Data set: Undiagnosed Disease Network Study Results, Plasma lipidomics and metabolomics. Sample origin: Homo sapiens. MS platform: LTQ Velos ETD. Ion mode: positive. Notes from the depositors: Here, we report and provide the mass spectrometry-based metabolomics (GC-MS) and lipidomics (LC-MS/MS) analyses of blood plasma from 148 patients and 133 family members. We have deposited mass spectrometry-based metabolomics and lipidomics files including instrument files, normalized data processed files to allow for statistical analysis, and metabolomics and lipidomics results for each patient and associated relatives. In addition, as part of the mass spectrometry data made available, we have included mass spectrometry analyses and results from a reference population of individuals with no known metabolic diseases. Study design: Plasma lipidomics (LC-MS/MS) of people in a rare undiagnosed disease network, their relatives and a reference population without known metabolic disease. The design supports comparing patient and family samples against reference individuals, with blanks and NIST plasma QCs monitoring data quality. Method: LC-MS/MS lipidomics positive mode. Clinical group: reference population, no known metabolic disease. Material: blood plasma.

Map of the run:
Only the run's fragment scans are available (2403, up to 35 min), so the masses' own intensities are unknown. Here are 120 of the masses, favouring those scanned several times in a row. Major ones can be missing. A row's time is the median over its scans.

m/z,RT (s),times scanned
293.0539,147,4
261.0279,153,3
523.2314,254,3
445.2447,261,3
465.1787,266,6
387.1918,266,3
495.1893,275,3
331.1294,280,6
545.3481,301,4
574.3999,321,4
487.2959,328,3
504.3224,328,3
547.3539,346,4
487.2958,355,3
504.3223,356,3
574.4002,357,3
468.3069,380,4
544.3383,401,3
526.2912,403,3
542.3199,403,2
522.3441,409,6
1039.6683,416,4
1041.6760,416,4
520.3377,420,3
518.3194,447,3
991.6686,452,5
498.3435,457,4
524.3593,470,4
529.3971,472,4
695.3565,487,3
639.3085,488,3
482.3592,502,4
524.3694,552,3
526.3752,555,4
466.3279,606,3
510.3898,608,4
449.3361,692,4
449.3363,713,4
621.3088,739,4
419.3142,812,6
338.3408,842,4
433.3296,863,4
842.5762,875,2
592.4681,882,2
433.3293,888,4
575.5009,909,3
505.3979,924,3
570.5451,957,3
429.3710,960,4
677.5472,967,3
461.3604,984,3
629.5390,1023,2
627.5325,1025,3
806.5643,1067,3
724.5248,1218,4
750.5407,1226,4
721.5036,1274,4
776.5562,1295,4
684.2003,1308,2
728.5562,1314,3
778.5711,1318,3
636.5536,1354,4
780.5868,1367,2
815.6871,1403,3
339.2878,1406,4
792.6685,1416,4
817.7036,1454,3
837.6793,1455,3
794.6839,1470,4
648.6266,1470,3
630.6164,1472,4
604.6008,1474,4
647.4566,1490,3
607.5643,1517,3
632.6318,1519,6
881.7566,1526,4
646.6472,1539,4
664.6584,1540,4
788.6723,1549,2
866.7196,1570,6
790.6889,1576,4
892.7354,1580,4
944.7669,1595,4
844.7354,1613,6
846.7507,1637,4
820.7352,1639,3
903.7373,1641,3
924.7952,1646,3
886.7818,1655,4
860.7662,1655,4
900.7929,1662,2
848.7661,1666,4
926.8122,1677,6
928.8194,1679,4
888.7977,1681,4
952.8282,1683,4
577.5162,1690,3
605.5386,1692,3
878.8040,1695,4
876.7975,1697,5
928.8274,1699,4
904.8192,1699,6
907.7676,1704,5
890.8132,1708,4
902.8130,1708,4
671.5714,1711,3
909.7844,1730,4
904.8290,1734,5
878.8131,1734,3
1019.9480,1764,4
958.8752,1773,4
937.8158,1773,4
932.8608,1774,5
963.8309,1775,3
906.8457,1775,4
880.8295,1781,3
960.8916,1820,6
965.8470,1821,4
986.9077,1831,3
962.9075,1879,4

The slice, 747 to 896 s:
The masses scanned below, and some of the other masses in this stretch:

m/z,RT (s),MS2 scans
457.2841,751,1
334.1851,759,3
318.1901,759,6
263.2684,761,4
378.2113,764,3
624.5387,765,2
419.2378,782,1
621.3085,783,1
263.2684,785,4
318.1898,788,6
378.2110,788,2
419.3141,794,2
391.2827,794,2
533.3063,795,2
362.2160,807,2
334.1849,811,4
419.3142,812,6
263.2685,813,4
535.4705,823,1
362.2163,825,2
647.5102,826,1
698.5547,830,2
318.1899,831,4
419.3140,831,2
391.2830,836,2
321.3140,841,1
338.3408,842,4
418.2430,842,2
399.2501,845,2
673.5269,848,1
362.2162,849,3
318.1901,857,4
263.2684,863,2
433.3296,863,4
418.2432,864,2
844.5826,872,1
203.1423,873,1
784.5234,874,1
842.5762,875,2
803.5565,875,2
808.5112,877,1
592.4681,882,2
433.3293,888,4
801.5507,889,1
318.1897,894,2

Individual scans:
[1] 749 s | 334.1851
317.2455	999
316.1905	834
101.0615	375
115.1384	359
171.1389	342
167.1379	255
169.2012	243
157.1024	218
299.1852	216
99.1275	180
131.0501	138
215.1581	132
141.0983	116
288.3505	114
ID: Composition C15H28NO7+; not identified further. A better scan would help confirm this. Some main peaks are unassigned, so the spectrum may be mixed.

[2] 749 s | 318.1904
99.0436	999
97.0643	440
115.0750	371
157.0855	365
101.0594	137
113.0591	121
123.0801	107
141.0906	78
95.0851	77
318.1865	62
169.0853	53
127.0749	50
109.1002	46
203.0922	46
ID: C15H28NO6+; most likely C15H24O6 as [M+NH4]+. No structure assigned.
Possible structures for C15H24O6 [M+NH4]+ (probability):
- 11% CC=COC1C(C2COC(C)(C)O2)OC2OC(C)(C)OC21
- 89% other
Peaks:
- 95.0851 = C7H11+
- 97.0643 = C6H9O+
- 99.0436 = C5H7O2+
- 101.0594 = C5H9O2+
- 109.1002 = C8H13+
- 113.0591 = C6H9O2+
- 115.0750 = C6H11O2+
- 123.0801 = C8H11O+
- 127.0749 = C7H11O2+
- 141.0906 = C8H13O2+
- 157.0855 = C8H13O3+
- 169.0853 = C9H13O3+
- 318.1865 = precursor

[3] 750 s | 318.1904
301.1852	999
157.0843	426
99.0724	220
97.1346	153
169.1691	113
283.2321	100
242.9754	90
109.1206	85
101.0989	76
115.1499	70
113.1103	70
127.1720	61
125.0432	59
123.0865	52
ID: Tentative composition C15H28NO6+. A better scan would help confirm this. Some main peaks are unassigned, so the spectrum may be mixed.

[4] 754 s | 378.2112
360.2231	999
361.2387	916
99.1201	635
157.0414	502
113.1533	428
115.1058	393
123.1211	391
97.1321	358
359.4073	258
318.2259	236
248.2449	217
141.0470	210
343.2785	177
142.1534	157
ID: Tentative composition C17H32NO8+. A better scan would help confirm this.

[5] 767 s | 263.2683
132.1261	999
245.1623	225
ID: Tentative composition C14H35N2O2+. A better scan would help confirm this.

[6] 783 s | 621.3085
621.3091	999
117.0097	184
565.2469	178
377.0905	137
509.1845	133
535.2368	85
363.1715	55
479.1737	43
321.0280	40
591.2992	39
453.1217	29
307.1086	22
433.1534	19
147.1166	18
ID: C33H51O7P2+; most likely C33H50O7P2 as [M+H]+. No structure assigned. A better scan would help confirm this.
Possible structures for C33H50O7P2 [M+H]+ (probability):
- 29% CC(C)(C)c1ccc(OP2OCC3(CO2)COP(=O)(Oc2ccc(C(C)(C)C)cc2C(C)(C)C)OC3)c(C(C)(C)C)c1
- 3% CC(C)(C)c1ccc(OP2(=O)OCC3(CO2)COP(=O)(c2ccc(C(C)(C)C)cc2C(C)(C)C)OC3)c(C(C)(C)C)c1 (in silico)
- 68% other
Peaks:
- 147.1166 = C11H15+
- 307.1086 = C16H20O4P+
- 321.0280 = C11H15O7P2+
- 363.1715 = C20H28O4P+
- 377.0905 = C15H23O7P2+
- 433.1534 = C19H31O7P2+
- 453.1217 = C21H27O7P2+
- 479.1737 = C24H33O6P2+
- 509.1845 = C25H35O7P2+
- 535.2368 = C28H41O6P2+ loss of C5H10O
- 565.2469 = C29H43O7P2+ loss of C4H8
- 591.2992 = C32H49O6P2+ loss of CH2O
- 621.3091 = precursor

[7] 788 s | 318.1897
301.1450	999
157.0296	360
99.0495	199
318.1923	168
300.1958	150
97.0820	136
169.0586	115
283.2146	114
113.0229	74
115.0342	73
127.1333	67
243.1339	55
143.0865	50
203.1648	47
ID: Tentative composition C15H28NO6+. A better scan would help confirm this. Some main peaks are unassigned, so the spectrum may be mixed.

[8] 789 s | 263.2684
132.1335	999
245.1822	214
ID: Tentative composition C14H35N2O2+. A better scan would help confirm this. Some main peaks are unassigned, so the spectrum may be mixed.

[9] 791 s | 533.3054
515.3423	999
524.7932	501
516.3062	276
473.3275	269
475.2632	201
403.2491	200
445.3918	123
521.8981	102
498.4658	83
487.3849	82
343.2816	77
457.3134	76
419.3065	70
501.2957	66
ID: Tentative composition C28H46NaO8+. A better scan would help confirm this.

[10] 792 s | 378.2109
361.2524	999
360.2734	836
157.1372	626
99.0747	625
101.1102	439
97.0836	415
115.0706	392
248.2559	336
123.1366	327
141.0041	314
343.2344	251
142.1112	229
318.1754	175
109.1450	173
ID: Tentative composition C17H32NO8+. A better scan would help confirm this.

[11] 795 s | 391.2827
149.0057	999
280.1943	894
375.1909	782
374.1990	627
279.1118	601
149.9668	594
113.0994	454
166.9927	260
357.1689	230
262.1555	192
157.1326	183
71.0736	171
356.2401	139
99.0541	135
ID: Tentative composition C24H39O4+. Some main peaks are unassigned, so the spectrum may be mixed.

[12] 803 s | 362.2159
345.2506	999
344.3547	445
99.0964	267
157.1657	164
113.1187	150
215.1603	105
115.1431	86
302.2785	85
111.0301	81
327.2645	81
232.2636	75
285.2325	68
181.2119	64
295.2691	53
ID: Composition C17H32NO7+; not identified further. A better scan would help confirm this.

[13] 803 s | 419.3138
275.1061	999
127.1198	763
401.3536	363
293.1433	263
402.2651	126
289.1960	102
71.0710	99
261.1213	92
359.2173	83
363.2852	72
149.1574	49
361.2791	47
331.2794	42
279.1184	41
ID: Composition C26H43O4+; not identified further. A better scan would help confirm this. Some main peaks are unassigned, so the spectrum may be mixed.

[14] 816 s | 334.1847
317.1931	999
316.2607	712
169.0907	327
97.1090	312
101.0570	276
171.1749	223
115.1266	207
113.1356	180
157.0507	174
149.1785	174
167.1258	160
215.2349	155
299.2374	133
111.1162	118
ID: Composition C15H28NO7+; not identified further. A better scan would help confirm this.

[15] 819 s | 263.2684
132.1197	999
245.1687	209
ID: Tentative composition C14H35N2O2+. A better scan would help confirm this. Some main peaks are unassigned, so the spectrum may be mixed.

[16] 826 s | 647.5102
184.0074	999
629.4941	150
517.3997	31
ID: Tentative composition C35H72N2O6P+.

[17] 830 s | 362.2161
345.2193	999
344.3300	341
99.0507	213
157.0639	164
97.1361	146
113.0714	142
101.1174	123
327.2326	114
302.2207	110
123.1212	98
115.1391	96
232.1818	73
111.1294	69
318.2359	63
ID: Composition C17H32NO7+; not identified further. A better scan would help confirm this.

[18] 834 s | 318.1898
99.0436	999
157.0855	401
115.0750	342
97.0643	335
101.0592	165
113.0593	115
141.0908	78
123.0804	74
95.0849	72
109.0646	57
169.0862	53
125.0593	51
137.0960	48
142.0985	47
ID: Composition C15H28NO6+; not identified further.
Peaks:
- 95.0849 = C7H11+
- 97.0643 = C6H9O+
- 99.0436 = C5H7O2+
- 101.0592 = C5H9O2+
- 109.0646 = C7H9O+
- 113.0593 = C6H9O2+
- 115.0750 = C6H11O2+
- 123.0804 = C8H11O+
- 125.0593 = C7H9O2+
- 137.0960 = C9H13O+
- 141.0908 = C8H13O2+
- 157.0855 = C8H13O3+
- 169.0862 = C9H13O3+

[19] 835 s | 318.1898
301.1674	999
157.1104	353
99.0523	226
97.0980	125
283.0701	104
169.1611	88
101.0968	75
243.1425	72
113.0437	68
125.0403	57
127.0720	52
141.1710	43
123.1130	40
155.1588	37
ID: Composition C15H28NO6+; not identified further. A better scan would help confirm this.

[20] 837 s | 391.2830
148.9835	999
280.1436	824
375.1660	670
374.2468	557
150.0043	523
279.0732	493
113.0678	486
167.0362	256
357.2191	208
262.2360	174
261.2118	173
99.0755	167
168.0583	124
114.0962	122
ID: Tentative composition C24H39O4+. A better scan would help confirm this. Some main peaks are unassigned, so the spectrum may be mixed.

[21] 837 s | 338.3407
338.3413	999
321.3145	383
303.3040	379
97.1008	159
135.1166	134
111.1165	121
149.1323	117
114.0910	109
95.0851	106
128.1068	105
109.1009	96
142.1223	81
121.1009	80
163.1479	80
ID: C22H43NO, seen as [M+H]+: FA 22:1 amide. (fatty acid amide).
Peaks:
- 97.1008 = C7H13+
- 109.1009 = C8H13+
- 111.1165 = C8H15+
- 114.0910 = C6H12NO+
- 121.1009 = C9H13+
- 128.1068 = C7H14NO+
- 135.1166 = C10H15+
- 142.1223 = C8H16NO+
- 149.1323 = C11H17+
- 163.1479 = C12H19+
- 303.3040 = C22H39+ loss of H2O + NH3
- 321.3145 = C22H41O+ loss of NH3
- 338.3413 = precursor

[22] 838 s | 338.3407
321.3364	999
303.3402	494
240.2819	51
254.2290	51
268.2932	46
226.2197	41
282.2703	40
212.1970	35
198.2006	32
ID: Tentative composition C22H44NO+.

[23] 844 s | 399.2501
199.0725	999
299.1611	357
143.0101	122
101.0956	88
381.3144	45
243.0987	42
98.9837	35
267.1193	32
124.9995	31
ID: C18H39O7P, [M+H]+: Tri(butoxyethyl)phosphate or an isomer (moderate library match). CCCCOCCOP(=O)(OCCOCCCC)OCCOCCCC. Class: Organic phosphoric acids and derivatives.
Peaks:
- 98.9837 = H4O4P+
- 101.0956 = C6H13O+
- 124.9995 = C2H6O4P+
- 143.0101 = C2H8O5P+
- 199.0725 = C6H16O5P+
- 243.0987 = C8H20O6P+
- 299.1611 = C12H28O6P+

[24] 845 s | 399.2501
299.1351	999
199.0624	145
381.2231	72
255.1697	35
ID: Tentative composition C18H40O7P+. A better scan would help confirm this. Some main peaks are unassigned, so the spectrum may be mixed.

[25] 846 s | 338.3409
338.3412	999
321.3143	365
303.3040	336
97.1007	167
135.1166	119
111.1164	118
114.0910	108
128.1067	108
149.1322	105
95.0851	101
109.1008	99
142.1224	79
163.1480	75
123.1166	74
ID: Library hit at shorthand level: FA 22:1 amide | C22H43NO | [M+H]+. Class: fatty acid amide.
Peaks:
- 97.1007 = C7H13+
- 109.1008 = C8H13+
- 111.1164 = C8H15+
- 114.0910 = C6H12NO+
- 123.1166 = C9H15+
- 128.1067 = C7H14NO+
- 135.1166 = C10H15+
- 142.1224 = C8H16NO+
- 149.1322 = C11H17+
- 163.1480 = C12H19+
- 303.3040 = C22H39+ loss of H2O + NH3
- 321.3143 = C22H41O+ loss of NH3
- 338.3412 = precursor

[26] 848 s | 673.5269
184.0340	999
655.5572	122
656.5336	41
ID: Tentative composition C37H74N2O6P+. A better scan would help confirm this. Some main peaks are unassigned, so the spectrum may be mixed.

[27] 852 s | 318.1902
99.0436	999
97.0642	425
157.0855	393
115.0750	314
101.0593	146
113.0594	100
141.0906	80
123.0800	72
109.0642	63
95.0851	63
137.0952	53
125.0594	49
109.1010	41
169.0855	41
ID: Composition C15H28NO6+; not identified further.
Peaks:
- 95.0851 = C7H11+
- 97.0642 = C6H9O+
- 99.0436 = C5H7O2+
- 101.0593 = C5H9O2+
- 109.0642 = C7H9O+
- 109.1010 = C8H13+
- 113.0594 = C6H9O2+
- 115.0750 = C6H11O2+
- 123.0800 = C8H11O+
- 125.0594 = C7H9O2+
- 137.0952 = C9H13O+
- 141.0906 = C8H13O2+
- 157.0855 = C8H13O3+
- 169.0855 = C9H13O3+

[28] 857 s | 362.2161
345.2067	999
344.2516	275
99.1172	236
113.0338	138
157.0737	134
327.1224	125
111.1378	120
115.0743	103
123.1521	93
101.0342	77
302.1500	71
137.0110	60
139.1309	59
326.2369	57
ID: Composition C17H32NO7+; not identified further. A better scan would help confirm this.

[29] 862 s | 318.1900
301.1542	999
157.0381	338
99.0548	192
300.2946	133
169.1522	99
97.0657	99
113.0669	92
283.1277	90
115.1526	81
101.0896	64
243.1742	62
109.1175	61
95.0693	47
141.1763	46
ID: Composition C15H28NO6+; not identified further. A better scan would help confirm this.

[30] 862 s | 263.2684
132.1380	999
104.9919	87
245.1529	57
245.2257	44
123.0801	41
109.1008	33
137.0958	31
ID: Tentative composition C14H35N2O2+.
Peaks:
- 132.1380 = C7H18NO+

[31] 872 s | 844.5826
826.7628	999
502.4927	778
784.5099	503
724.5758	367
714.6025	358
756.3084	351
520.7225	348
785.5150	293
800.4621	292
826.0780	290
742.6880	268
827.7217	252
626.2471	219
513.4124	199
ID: Tentative composition C49H83NO8P+. A better scan would help confirm this.

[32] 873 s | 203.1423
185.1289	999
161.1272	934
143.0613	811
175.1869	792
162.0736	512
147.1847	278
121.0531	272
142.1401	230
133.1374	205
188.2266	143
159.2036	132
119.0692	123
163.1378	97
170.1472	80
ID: Tentative composition C14H19O+. This spectrum alone may not be enough to confirm it.

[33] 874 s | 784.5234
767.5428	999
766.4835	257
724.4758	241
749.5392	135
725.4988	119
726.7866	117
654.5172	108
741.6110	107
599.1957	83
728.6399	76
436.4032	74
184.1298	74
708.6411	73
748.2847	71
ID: Tentative composition C46H75NO7P+. A better scan would help confirm this. Some main peaks are unassigned, so the spectrum may be mixed.

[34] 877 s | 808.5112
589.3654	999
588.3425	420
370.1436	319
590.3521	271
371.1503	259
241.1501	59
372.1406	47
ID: Tentative composition C48H69N3NaO6+. The selected precursor is its M+2 isotope peak.

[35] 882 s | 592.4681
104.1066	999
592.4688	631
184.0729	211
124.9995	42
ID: Lipid LPC O-24:1 (C32H66NO6P, [M+H]+); chains and positions are not fixed.
Peaks:
- 104.1066 = C5H14NO+
- 124.9995 = C2H6O4P+
- 184.0729 = C5H15NO4P+
- 592.4688 = precursor

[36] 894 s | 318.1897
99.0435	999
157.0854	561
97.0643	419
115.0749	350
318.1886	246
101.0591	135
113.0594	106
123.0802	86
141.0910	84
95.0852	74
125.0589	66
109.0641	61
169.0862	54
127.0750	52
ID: Composition C15H28NO6+; not identified further.
Peaks:
- 95.0852 = C7H11+
- 97.0643 = C6H9O+
- 99.0435 = C5H7O2+
- 101.0591 = C5H9O2+
- 109.0641 = C7H9O+
- 113.0594 = C6H9O2+
- 115.0749 = C6H11O2+
- 123.0802 = C8H11O+
- 125.0589 = C7H9O2+
- 127.0750 = C7H11O2+
- 141.0910 = C8H13O2+
- 157.0854 = C8H13O3+
- 169.0862 = C9H13O3+
- 318.1886 = precursor

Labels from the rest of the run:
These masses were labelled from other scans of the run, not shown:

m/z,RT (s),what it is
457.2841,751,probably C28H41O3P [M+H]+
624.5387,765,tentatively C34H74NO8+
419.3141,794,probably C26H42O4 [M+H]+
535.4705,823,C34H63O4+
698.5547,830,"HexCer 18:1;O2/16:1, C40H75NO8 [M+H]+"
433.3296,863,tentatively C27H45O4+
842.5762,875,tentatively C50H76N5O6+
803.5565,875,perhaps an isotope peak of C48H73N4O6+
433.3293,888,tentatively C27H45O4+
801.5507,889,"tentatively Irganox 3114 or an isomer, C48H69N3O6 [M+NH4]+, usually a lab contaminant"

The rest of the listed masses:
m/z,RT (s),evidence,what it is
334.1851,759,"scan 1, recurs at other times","probably C15H28NO7+ (the spectrum may be mixed) (perhaps background, or a peak's tail)"
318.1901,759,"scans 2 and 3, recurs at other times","probably C15H24O6 [M+NH4]+ (perhaps background, or a peak's tail)"
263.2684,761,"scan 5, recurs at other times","tentatively C14H35N2O2+ (perhaps background, or a peak's tail)"
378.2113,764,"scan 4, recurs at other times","tentatively C17H32NO8+ (perhaps background, or a peak's tail)"
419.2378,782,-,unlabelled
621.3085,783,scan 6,probably C33H50O7P2 [M+H]+
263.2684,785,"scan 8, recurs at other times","tentatively C14H35N2O2+ (the spectrum may be mixed) (perhaps background, or a peak's tail)"
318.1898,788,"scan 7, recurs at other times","tentatively C15H28NO6+ (the spectrum may be mixed) (perhaps background, or a peak's tail)"
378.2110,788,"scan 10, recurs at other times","tentatively C17H32NO8+ (perhaps background, or a peak's tail)"
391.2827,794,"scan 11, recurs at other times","tentatively C24H39O4+ (the spectrum may be mixed) (perhaps background, or a peak's tail)"
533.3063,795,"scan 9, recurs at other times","tentatively C28H46NaO8+ (perhaps background, or a peak's tail)"
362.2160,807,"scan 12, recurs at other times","probably C17H32NO7+ (perhaps background, or a peak's tail)"
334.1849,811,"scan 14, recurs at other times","probably C15H28NO7+ (perhaps background, or a peak's tail)"
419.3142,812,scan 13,probably C26H43O4+ (the spectrum may be mixed)
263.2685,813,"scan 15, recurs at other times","tentatively C14H35N2O2+ (the spectrum may be mixed) (perhaps background, or a peak's tail)"
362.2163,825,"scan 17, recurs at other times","probably C17H32NO7+ (perhaps background, or a peak's tail)"
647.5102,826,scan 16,tentatively C35H72N2O6P+
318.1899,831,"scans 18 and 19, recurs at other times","C15H28NO6+ (perhaps background, or a peak's tail)"
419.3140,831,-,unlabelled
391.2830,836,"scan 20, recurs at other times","tentatively C24H39O4+ (the spectrum may be mixed) (perhaps background, or a peak's tail)"
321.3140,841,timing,"probably [M+H-NH3]+ of the molecule that gives 338.3408 (putatively FA 22:1 amide), usually a lab contaminant"
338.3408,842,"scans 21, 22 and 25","putatively FA 22:1 amide, C22H43NO [M+H]+, usually a lab contaminant"
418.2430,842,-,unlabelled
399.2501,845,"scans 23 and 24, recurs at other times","tentatively Tri(butoxyethyl)phosphate or an isomer, C18H39O7P [M+H]+, usually a lab contaminant (perhaps background, or a peak's tail)"
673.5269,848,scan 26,tentatively C37H74N2O6P+ (the spectrum may be mixed)
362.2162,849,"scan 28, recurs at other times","probably C17H32NO7+ (perhaps background, or a peak's tail)"
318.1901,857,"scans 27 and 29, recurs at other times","C15H28NO6+ (perhaps background, or a peak's tail)"
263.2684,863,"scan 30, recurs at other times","tentatively C14H35N2O2+ (perhaps background, or a peak's tail)"
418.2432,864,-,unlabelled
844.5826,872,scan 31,tentatively C49H83NO8P+
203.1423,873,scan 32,tentatively C14H19O+
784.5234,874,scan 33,tentatively C46H75NO7P+ (the spectrum may be mixed)
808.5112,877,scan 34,perhaps an isotope peak of C48H69N3NaO6+
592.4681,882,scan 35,"LPC O-24:1, C32H66NO6P [M+H]+"
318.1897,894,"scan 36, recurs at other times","C15H28NO6+ (perhaps background, or a peak's tail)"

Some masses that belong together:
- At 842 s, 2 masses probably come from one molecule, putatively FA 22:1 amide (C22H43NO), usually a lab contaminant: 338.3408 [M+H]+ and 321.3140 [M+H-NH3]+.